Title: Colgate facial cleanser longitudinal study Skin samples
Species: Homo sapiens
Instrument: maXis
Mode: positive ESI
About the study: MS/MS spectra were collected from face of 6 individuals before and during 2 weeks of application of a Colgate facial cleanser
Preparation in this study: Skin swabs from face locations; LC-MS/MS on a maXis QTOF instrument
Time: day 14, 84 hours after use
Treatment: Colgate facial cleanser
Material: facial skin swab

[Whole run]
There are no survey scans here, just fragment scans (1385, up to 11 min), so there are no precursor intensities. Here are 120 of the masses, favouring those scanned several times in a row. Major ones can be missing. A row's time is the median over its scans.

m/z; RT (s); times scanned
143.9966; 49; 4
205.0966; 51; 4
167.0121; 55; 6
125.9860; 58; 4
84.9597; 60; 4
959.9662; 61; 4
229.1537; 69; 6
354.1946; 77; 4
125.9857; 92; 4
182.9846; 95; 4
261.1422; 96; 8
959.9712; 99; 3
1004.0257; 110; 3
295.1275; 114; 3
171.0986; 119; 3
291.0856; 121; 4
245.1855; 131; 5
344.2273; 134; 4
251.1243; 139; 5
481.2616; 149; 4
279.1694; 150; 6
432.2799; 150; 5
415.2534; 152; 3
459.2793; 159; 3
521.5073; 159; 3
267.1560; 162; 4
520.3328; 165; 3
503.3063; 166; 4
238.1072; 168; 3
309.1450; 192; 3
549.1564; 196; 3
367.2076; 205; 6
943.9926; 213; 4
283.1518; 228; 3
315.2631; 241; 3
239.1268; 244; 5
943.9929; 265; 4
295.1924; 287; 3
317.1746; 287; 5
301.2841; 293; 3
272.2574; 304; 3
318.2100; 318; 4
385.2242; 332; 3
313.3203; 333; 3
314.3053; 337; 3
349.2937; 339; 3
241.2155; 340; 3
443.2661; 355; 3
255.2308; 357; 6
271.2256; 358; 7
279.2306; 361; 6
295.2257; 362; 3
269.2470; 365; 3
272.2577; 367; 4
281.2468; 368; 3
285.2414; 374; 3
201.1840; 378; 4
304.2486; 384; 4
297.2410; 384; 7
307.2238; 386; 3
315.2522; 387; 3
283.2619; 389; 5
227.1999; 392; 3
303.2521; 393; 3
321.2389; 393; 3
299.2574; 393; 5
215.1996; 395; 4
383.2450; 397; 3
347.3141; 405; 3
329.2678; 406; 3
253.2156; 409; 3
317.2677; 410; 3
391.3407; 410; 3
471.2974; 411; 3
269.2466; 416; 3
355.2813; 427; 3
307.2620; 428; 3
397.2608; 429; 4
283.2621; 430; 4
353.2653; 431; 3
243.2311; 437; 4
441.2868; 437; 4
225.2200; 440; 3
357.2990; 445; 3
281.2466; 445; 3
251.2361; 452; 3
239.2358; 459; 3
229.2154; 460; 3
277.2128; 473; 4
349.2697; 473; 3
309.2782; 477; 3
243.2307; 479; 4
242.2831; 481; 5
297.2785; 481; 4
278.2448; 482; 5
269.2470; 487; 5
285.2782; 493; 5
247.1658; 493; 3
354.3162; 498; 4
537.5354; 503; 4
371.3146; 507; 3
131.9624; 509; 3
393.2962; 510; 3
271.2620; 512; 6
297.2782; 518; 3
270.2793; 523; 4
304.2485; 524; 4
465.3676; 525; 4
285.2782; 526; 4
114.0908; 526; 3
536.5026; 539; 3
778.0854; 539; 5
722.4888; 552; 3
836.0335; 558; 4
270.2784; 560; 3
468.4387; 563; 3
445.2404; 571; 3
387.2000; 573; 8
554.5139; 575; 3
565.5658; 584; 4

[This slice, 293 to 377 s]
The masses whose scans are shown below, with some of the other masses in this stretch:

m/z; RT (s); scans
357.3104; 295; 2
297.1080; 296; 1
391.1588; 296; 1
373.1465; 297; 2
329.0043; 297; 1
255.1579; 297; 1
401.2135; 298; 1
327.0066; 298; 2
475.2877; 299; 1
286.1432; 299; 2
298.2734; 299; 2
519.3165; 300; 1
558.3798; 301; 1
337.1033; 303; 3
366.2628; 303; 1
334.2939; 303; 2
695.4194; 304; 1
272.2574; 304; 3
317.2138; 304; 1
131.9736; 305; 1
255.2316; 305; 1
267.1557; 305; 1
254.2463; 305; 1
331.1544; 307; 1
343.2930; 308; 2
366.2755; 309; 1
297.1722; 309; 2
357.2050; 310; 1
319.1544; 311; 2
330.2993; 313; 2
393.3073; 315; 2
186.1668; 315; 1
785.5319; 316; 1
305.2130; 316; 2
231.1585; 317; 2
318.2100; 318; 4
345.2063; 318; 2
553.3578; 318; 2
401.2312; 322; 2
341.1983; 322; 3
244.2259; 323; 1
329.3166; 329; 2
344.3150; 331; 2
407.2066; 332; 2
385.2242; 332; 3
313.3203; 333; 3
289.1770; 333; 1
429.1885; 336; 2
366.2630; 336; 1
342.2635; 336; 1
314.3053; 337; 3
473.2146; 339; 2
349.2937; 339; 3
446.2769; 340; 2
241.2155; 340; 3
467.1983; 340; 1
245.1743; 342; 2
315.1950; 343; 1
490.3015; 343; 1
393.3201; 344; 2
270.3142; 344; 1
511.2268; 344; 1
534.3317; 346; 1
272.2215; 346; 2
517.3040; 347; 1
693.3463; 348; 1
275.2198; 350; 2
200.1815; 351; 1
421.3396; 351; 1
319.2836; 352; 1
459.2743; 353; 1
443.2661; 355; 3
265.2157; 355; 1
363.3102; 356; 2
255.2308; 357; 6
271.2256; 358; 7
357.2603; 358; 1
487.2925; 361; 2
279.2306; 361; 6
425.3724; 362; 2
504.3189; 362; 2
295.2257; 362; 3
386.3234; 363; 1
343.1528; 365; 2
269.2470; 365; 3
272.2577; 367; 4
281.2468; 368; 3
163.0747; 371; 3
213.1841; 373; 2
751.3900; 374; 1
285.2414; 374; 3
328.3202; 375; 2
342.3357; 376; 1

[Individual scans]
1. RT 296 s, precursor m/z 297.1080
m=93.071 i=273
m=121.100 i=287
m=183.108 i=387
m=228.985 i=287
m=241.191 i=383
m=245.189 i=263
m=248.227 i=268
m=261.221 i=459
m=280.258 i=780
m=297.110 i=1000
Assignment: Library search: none. Formula: undetermined. Low-mass fragments fit 93.071 C7H9+.

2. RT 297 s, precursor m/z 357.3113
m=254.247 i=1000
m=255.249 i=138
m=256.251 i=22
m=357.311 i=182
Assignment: Tentatively carboxymethyl-dimethyl-[3-(tridecanoylamino)propyl]azanium, CCCCCCCCCCCCC(=O)NCCC[N+](C)(C)CC(=O)[O-] or a related isomer (C20H40N2O3, [M+H]+). (p = 0.63).
Peaks: 254.247 C16H32NO+ | 357.311 C20H41N2O3+ (precursor)

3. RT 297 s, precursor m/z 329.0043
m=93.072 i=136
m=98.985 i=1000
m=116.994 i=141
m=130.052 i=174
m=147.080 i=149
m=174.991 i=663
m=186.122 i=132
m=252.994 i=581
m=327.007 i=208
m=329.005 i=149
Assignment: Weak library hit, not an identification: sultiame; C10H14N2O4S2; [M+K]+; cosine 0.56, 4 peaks. Formula: undetermined.

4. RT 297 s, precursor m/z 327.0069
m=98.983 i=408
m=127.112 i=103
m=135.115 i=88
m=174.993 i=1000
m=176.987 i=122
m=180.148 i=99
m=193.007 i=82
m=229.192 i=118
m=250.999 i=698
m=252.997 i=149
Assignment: The ion is C9H19Cl3O4P+. (p = 0.99).
Peaks: 127.112 C8H15O+

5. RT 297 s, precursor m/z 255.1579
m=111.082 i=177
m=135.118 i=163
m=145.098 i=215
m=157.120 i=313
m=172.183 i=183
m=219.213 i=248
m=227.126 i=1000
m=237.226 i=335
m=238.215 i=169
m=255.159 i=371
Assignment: Tentative composition C14H23O4+. A better scan would help confirm this. Some main peaks are unassigned, so the spectrum may be mixed.

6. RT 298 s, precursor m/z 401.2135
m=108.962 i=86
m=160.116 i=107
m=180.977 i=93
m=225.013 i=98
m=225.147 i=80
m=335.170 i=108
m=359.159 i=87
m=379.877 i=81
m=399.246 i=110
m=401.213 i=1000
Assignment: Tentative composition C18H34NaO8+. A better scan would help confirm this.

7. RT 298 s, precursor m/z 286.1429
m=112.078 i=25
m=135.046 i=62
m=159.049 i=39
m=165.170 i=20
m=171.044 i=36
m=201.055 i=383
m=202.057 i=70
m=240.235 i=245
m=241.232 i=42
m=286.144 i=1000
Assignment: The ion is C17H20NO3+.

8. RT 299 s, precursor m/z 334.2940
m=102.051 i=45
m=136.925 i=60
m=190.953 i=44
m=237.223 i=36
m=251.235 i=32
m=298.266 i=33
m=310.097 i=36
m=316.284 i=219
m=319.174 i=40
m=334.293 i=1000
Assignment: Tentative composition C18H40NO4+.

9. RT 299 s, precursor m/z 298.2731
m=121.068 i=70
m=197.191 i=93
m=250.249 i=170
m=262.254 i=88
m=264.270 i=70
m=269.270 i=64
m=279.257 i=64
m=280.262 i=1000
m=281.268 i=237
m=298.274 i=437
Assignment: Likely formula C18H35NO2 ([M+H]+, ion C18H36NO2+). (p = 0.77).
Peaks: 197.191 C13H25O+ | 262.254 C18H32N+ loss of 2 H2O | 280.262 C18H34NO+ loss of H2O | 298.274 C18H36NO2+ (precursor)

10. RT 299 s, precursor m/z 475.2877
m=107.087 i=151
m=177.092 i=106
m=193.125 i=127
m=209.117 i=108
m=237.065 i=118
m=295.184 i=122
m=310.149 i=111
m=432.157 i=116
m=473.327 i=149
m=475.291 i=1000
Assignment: The ion is C22H44NaO9+. This ion alone may not settle the call.

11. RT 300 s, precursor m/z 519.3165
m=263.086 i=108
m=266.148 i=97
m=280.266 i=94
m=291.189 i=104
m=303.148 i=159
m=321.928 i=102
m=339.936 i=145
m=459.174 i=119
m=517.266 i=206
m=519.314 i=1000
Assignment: Tentative composition C24H48NaO10+. This ion alone may not settle the call.

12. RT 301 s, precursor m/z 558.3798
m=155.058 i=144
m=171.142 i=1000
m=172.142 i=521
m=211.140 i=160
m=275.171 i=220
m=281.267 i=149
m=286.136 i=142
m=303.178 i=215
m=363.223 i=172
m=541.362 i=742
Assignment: The ion is C26H56NO11+. A better scan would help confirm this.

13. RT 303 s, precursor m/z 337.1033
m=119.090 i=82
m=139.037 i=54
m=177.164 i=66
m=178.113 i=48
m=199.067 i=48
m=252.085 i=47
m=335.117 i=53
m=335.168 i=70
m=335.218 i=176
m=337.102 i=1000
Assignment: Tentative composition C18H18NaO5+. This ion alone may not settle the call.

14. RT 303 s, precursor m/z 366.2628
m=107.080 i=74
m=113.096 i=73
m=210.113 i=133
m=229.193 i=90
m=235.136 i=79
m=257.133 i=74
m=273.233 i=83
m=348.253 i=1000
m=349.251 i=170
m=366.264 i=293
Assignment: Tentative composition C21H36NO4+. (p = 0.78).
Peaks: 113.096 C7H13O+ | 210.113 C11H16NO3+ | 229.193 C17H25+ | 348.253 C21H34NO3+ loss of H2O | 366.264 C21H36NO4+ (precursor)

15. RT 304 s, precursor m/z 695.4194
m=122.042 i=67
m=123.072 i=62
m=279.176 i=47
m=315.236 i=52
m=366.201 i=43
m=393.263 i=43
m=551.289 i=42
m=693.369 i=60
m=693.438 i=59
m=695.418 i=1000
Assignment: Tentative composition C32H64NaO14+. This ion alone may not settle the call.

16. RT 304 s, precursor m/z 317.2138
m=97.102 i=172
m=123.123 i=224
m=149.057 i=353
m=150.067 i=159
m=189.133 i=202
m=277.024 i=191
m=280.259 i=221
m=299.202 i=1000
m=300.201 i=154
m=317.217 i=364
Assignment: Tentative composition C17H33O3S+. A better scan would help confirm this.

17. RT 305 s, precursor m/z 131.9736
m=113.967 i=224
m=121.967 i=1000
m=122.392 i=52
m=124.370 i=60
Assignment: Likely iron adduct ion: FeC2H6NO2+. A better scan would help confirm this. (p = 0.89)

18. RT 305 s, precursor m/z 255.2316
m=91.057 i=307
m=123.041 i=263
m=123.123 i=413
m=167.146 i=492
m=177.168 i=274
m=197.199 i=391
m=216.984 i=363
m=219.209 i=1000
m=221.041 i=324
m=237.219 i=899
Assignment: The ion is C16H31O2+.

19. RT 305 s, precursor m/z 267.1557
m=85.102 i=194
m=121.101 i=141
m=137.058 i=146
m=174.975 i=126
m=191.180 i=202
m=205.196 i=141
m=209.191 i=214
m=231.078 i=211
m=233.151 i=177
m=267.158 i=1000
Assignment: Tentative composition C13H24NaO4+. A better scan would help confirm this.

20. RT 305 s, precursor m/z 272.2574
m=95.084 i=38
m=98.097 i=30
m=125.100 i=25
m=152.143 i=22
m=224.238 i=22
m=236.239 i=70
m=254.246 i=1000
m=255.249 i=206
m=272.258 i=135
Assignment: Likely formula C16H33NO2 ([M+H]+, ion C16H34NO2+). A better scan would help confirm this. (p = 0.79).
Peaks: 236.239 C16H30N+ loss of 2 H2O | 254.246 C16H32NO+ loss of H2O | 272.258 C16H34NO2+ (precursor)
Candidates for C16H33NO2 [M+H]+, with the chance of each: 3-dehydrohexadecasphinganine, CCCCCCCCCCCCCC(=O)C(N)CO: 0.14 | not listed: 0.86

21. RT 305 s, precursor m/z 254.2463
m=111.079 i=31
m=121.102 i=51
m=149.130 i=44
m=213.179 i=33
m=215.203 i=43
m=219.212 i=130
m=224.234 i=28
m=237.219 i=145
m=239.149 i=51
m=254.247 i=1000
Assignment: Tentative composition C16H32NO+.

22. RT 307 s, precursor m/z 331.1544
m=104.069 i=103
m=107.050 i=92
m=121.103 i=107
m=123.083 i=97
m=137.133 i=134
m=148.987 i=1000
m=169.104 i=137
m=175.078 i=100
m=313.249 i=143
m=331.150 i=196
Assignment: Likely formula C14H28O5S ([M+Na]+, ion C14H28NaO5S+). A better scan would help confirm this. (p = 0.85).
Peaks: 137.133 C10H17+ | 148.987 C2H6NaO4S+ | 169.104 C10H17S+ | 175.078 C8H15O2S+

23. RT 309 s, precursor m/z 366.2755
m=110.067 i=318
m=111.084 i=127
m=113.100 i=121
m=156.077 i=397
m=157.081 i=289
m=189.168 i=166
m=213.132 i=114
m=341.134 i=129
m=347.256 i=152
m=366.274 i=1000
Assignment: Tentatively C14:0 N-Acyl Histidine, CCCCCCCCCCCCCC(=O)NC(Cc1cnc[nH]1)C(=O)O or a related isomer (C20H35N3O3, [M+H]+).

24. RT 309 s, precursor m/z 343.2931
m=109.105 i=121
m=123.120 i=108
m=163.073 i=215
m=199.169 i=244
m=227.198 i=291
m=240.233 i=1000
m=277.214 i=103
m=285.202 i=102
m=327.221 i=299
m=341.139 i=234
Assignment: Tentative composition C19H39N2O3+.

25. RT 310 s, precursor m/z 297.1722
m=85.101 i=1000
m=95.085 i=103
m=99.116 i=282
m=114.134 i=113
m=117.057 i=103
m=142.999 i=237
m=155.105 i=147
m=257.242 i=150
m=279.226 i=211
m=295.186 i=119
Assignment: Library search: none. Formula: undetermined. Low-mass fragments fit 99.116 C7H15+, 85.101 C6H13+.

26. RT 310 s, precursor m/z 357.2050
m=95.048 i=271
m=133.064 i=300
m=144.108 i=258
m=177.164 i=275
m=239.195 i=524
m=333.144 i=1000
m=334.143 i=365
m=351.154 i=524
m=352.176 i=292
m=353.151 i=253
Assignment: Tentative composition C20H30NaO4+. This ion alone may not settle the call. Some main peaks are unassigned, so the spectrum may be mixed.

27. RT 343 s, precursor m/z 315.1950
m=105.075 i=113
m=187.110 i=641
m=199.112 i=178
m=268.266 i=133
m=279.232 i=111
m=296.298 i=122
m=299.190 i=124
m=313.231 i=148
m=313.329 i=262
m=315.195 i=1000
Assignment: Likely formula C20H26O3 ([M+H]+, ion C20H27O3+).

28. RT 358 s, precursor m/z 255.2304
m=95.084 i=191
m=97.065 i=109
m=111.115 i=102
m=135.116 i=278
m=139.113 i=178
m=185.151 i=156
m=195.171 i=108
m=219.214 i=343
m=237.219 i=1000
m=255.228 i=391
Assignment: Likely formula C16H30O2 ([M+H]+, ion C16H31O2+).

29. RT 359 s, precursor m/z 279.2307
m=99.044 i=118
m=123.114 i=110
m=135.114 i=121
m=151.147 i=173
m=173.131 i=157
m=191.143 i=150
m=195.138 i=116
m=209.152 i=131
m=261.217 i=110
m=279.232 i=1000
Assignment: The ion is C18H31O2+.

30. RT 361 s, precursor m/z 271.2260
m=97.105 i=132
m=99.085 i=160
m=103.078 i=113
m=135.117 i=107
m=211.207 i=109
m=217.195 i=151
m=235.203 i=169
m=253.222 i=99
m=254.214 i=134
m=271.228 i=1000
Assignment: Tentative composition C16H31O3+. A better scan would help confirm this.

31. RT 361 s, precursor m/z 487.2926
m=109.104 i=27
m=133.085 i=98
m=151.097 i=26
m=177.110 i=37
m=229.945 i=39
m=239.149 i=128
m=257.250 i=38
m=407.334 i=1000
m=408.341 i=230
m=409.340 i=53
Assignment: [M+H]+ of C22H46O9S; probably C12-alkyl-5-ethoxy-sulfate, CCCCCCCCCCCCOCCOCCOCCOCCOCCOS(=O)(=O)O or a near isomer. (p = 0.73). Likely class: Organic sulfuric acids and derivatives.
Peaks: 133.085 C6H13O3+ | 239.149 C10H23O6+ | 407.334 C22H47O6+ loss of SO3

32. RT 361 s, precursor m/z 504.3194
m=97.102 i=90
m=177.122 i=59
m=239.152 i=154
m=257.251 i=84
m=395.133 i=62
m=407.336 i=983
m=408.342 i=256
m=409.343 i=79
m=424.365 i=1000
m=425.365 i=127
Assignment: Elutes with scan 31, and the two masses fit one molecule, C22H46O9S, as [M+H]+ there and [M+NH4]+ here. From this scan alone: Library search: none. Formula: undetermined. Losses from the precursor: SO3 to 424.365. Low-mass fragments fit 97.102 C7H13+.

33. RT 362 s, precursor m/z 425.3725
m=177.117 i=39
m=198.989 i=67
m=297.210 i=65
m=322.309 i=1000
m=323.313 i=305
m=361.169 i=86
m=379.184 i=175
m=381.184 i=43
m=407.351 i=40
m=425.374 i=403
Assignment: Likely formula C25H48N2O3 ([M+H]+, ion C25H49N2O3+). A better scan would help confirm this. (p = 0.90).
Peaks: 322.309 C21H40NO+ | 425.374 C25H49N2O3+ (precursor)
Candidates, with the chance of each: CCCCCCCCC=CCCCCCCCC(=O)NCCC[N+](C)(C)CC(=O)[O-] as [M+H]+: 0.34 | CCCCCCCCC=CCCCCCCCC(=O)NCCC[N+](C)(C)CC(=O)O as [M]+: 0.17 | CCCCCCC=CCCCCCCCCCC(=O)NCCC[N+](C)(C)CC(=O)[O-] as [M+H]+: 0.05 | not listed: 0.44

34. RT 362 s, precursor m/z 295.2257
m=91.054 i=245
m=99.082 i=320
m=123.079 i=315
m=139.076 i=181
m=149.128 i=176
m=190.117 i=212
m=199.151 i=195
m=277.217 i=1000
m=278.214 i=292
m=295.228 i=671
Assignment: Likely formula C18H30O3 ([M+H]+, ion C18H31O3+). (p = 0.81).
Peaks: 91.054 C7H7+ | 123.079 C8H11O+ | 139.076 C8H11O2+ | 277.217 C18H29O2+ loss of H2O | 295.228 C18H31O3+ (precursor)

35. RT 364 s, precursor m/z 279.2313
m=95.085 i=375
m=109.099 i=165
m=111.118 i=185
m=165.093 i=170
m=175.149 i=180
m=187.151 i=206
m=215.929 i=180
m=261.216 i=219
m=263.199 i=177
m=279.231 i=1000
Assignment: Likely formula C18H30O2 ([M+H]+, ion C18H31O2+).

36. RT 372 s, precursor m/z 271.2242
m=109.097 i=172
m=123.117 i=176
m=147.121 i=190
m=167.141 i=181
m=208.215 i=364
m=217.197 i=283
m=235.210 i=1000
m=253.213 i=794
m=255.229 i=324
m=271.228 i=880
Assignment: Tentative composition C16H31O3+. A better scan would help confirm this. Some main peaks are unassigned, so the spectrum may be mixed.

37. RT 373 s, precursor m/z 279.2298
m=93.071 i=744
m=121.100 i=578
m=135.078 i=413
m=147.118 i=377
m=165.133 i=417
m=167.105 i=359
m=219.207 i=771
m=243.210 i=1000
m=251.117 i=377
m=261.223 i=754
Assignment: Tentative composition C18H31O2+.

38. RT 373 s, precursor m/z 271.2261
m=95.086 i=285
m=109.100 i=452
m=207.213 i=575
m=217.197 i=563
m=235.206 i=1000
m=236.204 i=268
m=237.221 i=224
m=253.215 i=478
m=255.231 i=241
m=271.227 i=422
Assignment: The ion is C16H31O3+.

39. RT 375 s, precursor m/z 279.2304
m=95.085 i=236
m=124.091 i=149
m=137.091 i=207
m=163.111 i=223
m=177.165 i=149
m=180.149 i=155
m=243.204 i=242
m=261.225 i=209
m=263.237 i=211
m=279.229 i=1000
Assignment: Tentative composition C18H31O2+.

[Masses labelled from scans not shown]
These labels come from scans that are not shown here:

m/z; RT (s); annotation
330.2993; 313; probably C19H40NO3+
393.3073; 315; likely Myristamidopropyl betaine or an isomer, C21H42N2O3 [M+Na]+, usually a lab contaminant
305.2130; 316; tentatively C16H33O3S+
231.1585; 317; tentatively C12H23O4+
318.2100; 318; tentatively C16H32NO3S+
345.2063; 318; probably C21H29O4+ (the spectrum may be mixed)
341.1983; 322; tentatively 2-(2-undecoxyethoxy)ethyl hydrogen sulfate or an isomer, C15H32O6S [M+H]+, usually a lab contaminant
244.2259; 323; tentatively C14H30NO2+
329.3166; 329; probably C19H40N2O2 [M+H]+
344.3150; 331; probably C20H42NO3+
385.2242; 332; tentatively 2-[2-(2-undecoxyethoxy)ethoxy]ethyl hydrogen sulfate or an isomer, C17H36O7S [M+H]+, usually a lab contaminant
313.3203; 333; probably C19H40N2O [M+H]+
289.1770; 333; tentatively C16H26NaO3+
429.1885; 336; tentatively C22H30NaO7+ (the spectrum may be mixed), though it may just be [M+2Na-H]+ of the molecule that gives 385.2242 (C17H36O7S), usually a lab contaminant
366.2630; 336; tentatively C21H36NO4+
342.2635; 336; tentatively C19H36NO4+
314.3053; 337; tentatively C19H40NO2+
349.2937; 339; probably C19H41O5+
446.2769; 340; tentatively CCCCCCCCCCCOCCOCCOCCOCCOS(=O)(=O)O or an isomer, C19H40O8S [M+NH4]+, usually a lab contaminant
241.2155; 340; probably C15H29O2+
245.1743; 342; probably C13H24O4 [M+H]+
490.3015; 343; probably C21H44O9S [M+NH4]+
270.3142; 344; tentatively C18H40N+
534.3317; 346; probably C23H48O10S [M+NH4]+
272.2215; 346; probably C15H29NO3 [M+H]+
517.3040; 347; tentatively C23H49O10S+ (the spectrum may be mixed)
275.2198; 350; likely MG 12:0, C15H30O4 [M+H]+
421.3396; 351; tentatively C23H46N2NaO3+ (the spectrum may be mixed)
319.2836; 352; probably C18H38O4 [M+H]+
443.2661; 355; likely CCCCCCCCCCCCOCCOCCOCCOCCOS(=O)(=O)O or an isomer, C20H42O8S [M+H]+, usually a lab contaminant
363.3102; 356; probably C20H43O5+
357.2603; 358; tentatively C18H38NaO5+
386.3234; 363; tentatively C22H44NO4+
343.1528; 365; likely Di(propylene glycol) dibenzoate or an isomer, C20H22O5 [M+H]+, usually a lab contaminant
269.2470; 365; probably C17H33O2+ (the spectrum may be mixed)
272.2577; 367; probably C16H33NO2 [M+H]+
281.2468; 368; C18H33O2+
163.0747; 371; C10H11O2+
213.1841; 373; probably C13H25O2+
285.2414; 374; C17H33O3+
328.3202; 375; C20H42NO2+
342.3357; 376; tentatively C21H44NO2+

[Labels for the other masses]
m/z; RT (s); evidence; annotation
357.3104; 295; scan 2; tentatively carboxymethyl-dimethyl-[3-(tridecanoylamino)propyl]azanium or an isomer, C20H40N2O3 [M+H]+, usually a lab contaminant
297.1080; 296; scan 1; unlabelled
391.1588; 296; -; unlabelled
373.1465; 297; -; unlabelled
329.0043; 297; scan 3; unlabelled
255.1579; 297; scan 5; tentatively C14H23O4+ (the spectrum may be mixed)
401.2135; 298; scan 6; tentatively C18H34NaO8+
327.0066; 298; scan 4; C9H19Cl3O4P+
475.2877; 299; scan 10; probably C22H44NaO9+
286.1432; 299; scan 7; probably C17H20NO3+
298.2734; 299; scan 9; probably C18H35NO2 [M+H]+
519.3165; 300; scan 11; tentatively C24H48NaO10+
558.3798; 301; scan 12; probably C26H56NO11+
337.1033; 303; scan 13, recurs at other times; tentatively C18H18NaO5+ (perhaps background, or a peak's tail)
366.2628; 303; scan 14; tentatively C21H36NO4+
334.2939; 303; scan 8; tentatively C18H40NO4+
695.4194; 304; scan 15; tentatively C32H64NaO14+
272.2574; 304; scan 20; probably C16H33NO2 [M+H]+
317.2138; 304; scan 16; tentatively C17H33O3S+
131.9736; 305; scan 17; probably an iron adduct ion
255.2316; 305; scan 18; probably C16H31O2+
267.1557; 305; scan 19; tentatively C13H24NaO4+
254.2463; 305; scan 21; tentatively C16H32NO+
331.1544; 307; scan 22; probably C14H28O5S [M+Na]+
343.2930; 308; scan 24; tentatively C19H39N2O3+
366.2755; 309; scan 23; tentatively C14:0 N-Acyl Histidine or an isomer, C20H35N3O3 [M+H]+
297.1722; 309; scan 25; unlabelled
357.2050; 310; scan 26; tentatively C20H30NaO4+ (the spectrum may be mixed)
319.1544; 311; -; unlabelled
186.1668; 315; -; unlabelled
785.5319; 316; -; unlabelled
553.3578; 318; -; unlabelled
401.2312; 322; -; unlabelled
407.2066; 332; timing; probably [M+Na]+ of the molecule that gives 385.2242 (C17H36O7S), usually a lab contaminant
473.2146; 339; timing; probably [M+2Na-H]+ of the molecule that gives 446.2769 (tentatively CCCCCCCCCCCOCCOCCOCCOCCOS(=O)(=O)O or an isomer), usually a lab contaminant
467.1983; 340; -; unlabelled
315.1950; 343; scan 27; probably C20H26O3 [M+H]+
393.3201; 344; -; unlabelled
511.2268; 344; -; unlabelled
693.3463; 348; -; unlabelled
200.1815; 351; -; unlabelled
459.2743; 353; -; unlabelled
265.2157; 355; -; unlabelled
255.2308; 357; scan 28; probably C16H30O2 [M+H]+
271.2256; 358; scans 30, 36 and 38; tentatively C16H31O3+
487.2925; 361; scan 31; likely C12-alkyl-5-ethoxy-sulfate or an isomer, C22H46O9S [M+H]+, usually a lab contaminant
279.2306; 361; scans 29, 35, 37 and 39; probably C18H30O2 [M+H]+
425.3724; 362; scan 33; probably C25H48N2O3 [M+H]+
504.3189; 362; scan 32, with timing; probably [M+NH4]+ of the molecule that gives 487.2925 (likely C12-alkyl-5-ethoxy-sulfate or an isomer), usually a lab contaminant
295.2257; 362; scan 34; probably C18H30O3 [M+H]+
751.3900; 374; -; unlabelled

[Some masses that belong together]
- At 332 s, 2 masses probably come from one molecule, tentatively 2-[2-(2-undecoxyethoxy)ethoxy]ethyl hydrogen sulfate or an isomer (C17H36O7S), usually a lab contaminant: 385.2242 [M+H]+ and 407.2066 [M+Na]+.
- At 340 s, 2 masses probably come from one molecule, tentatively CCCCCCCCCCCOCCOCCOCCOCCOS(=O)(=O)O or an isomer (C19H40O8S), usually a lab contaminant: 446.2769 [M+NH4]+ and 473.2146 [M+2Na-H]+.
- At 361 s, 2 masses probably come from one molecule, likely C12-alkyl-5-ethoxy-sulfate or an isomer (C22H46O9S), usually a lab contaminant: 487.2925 [M+H]+ and 504.3189 [M+NH4]+.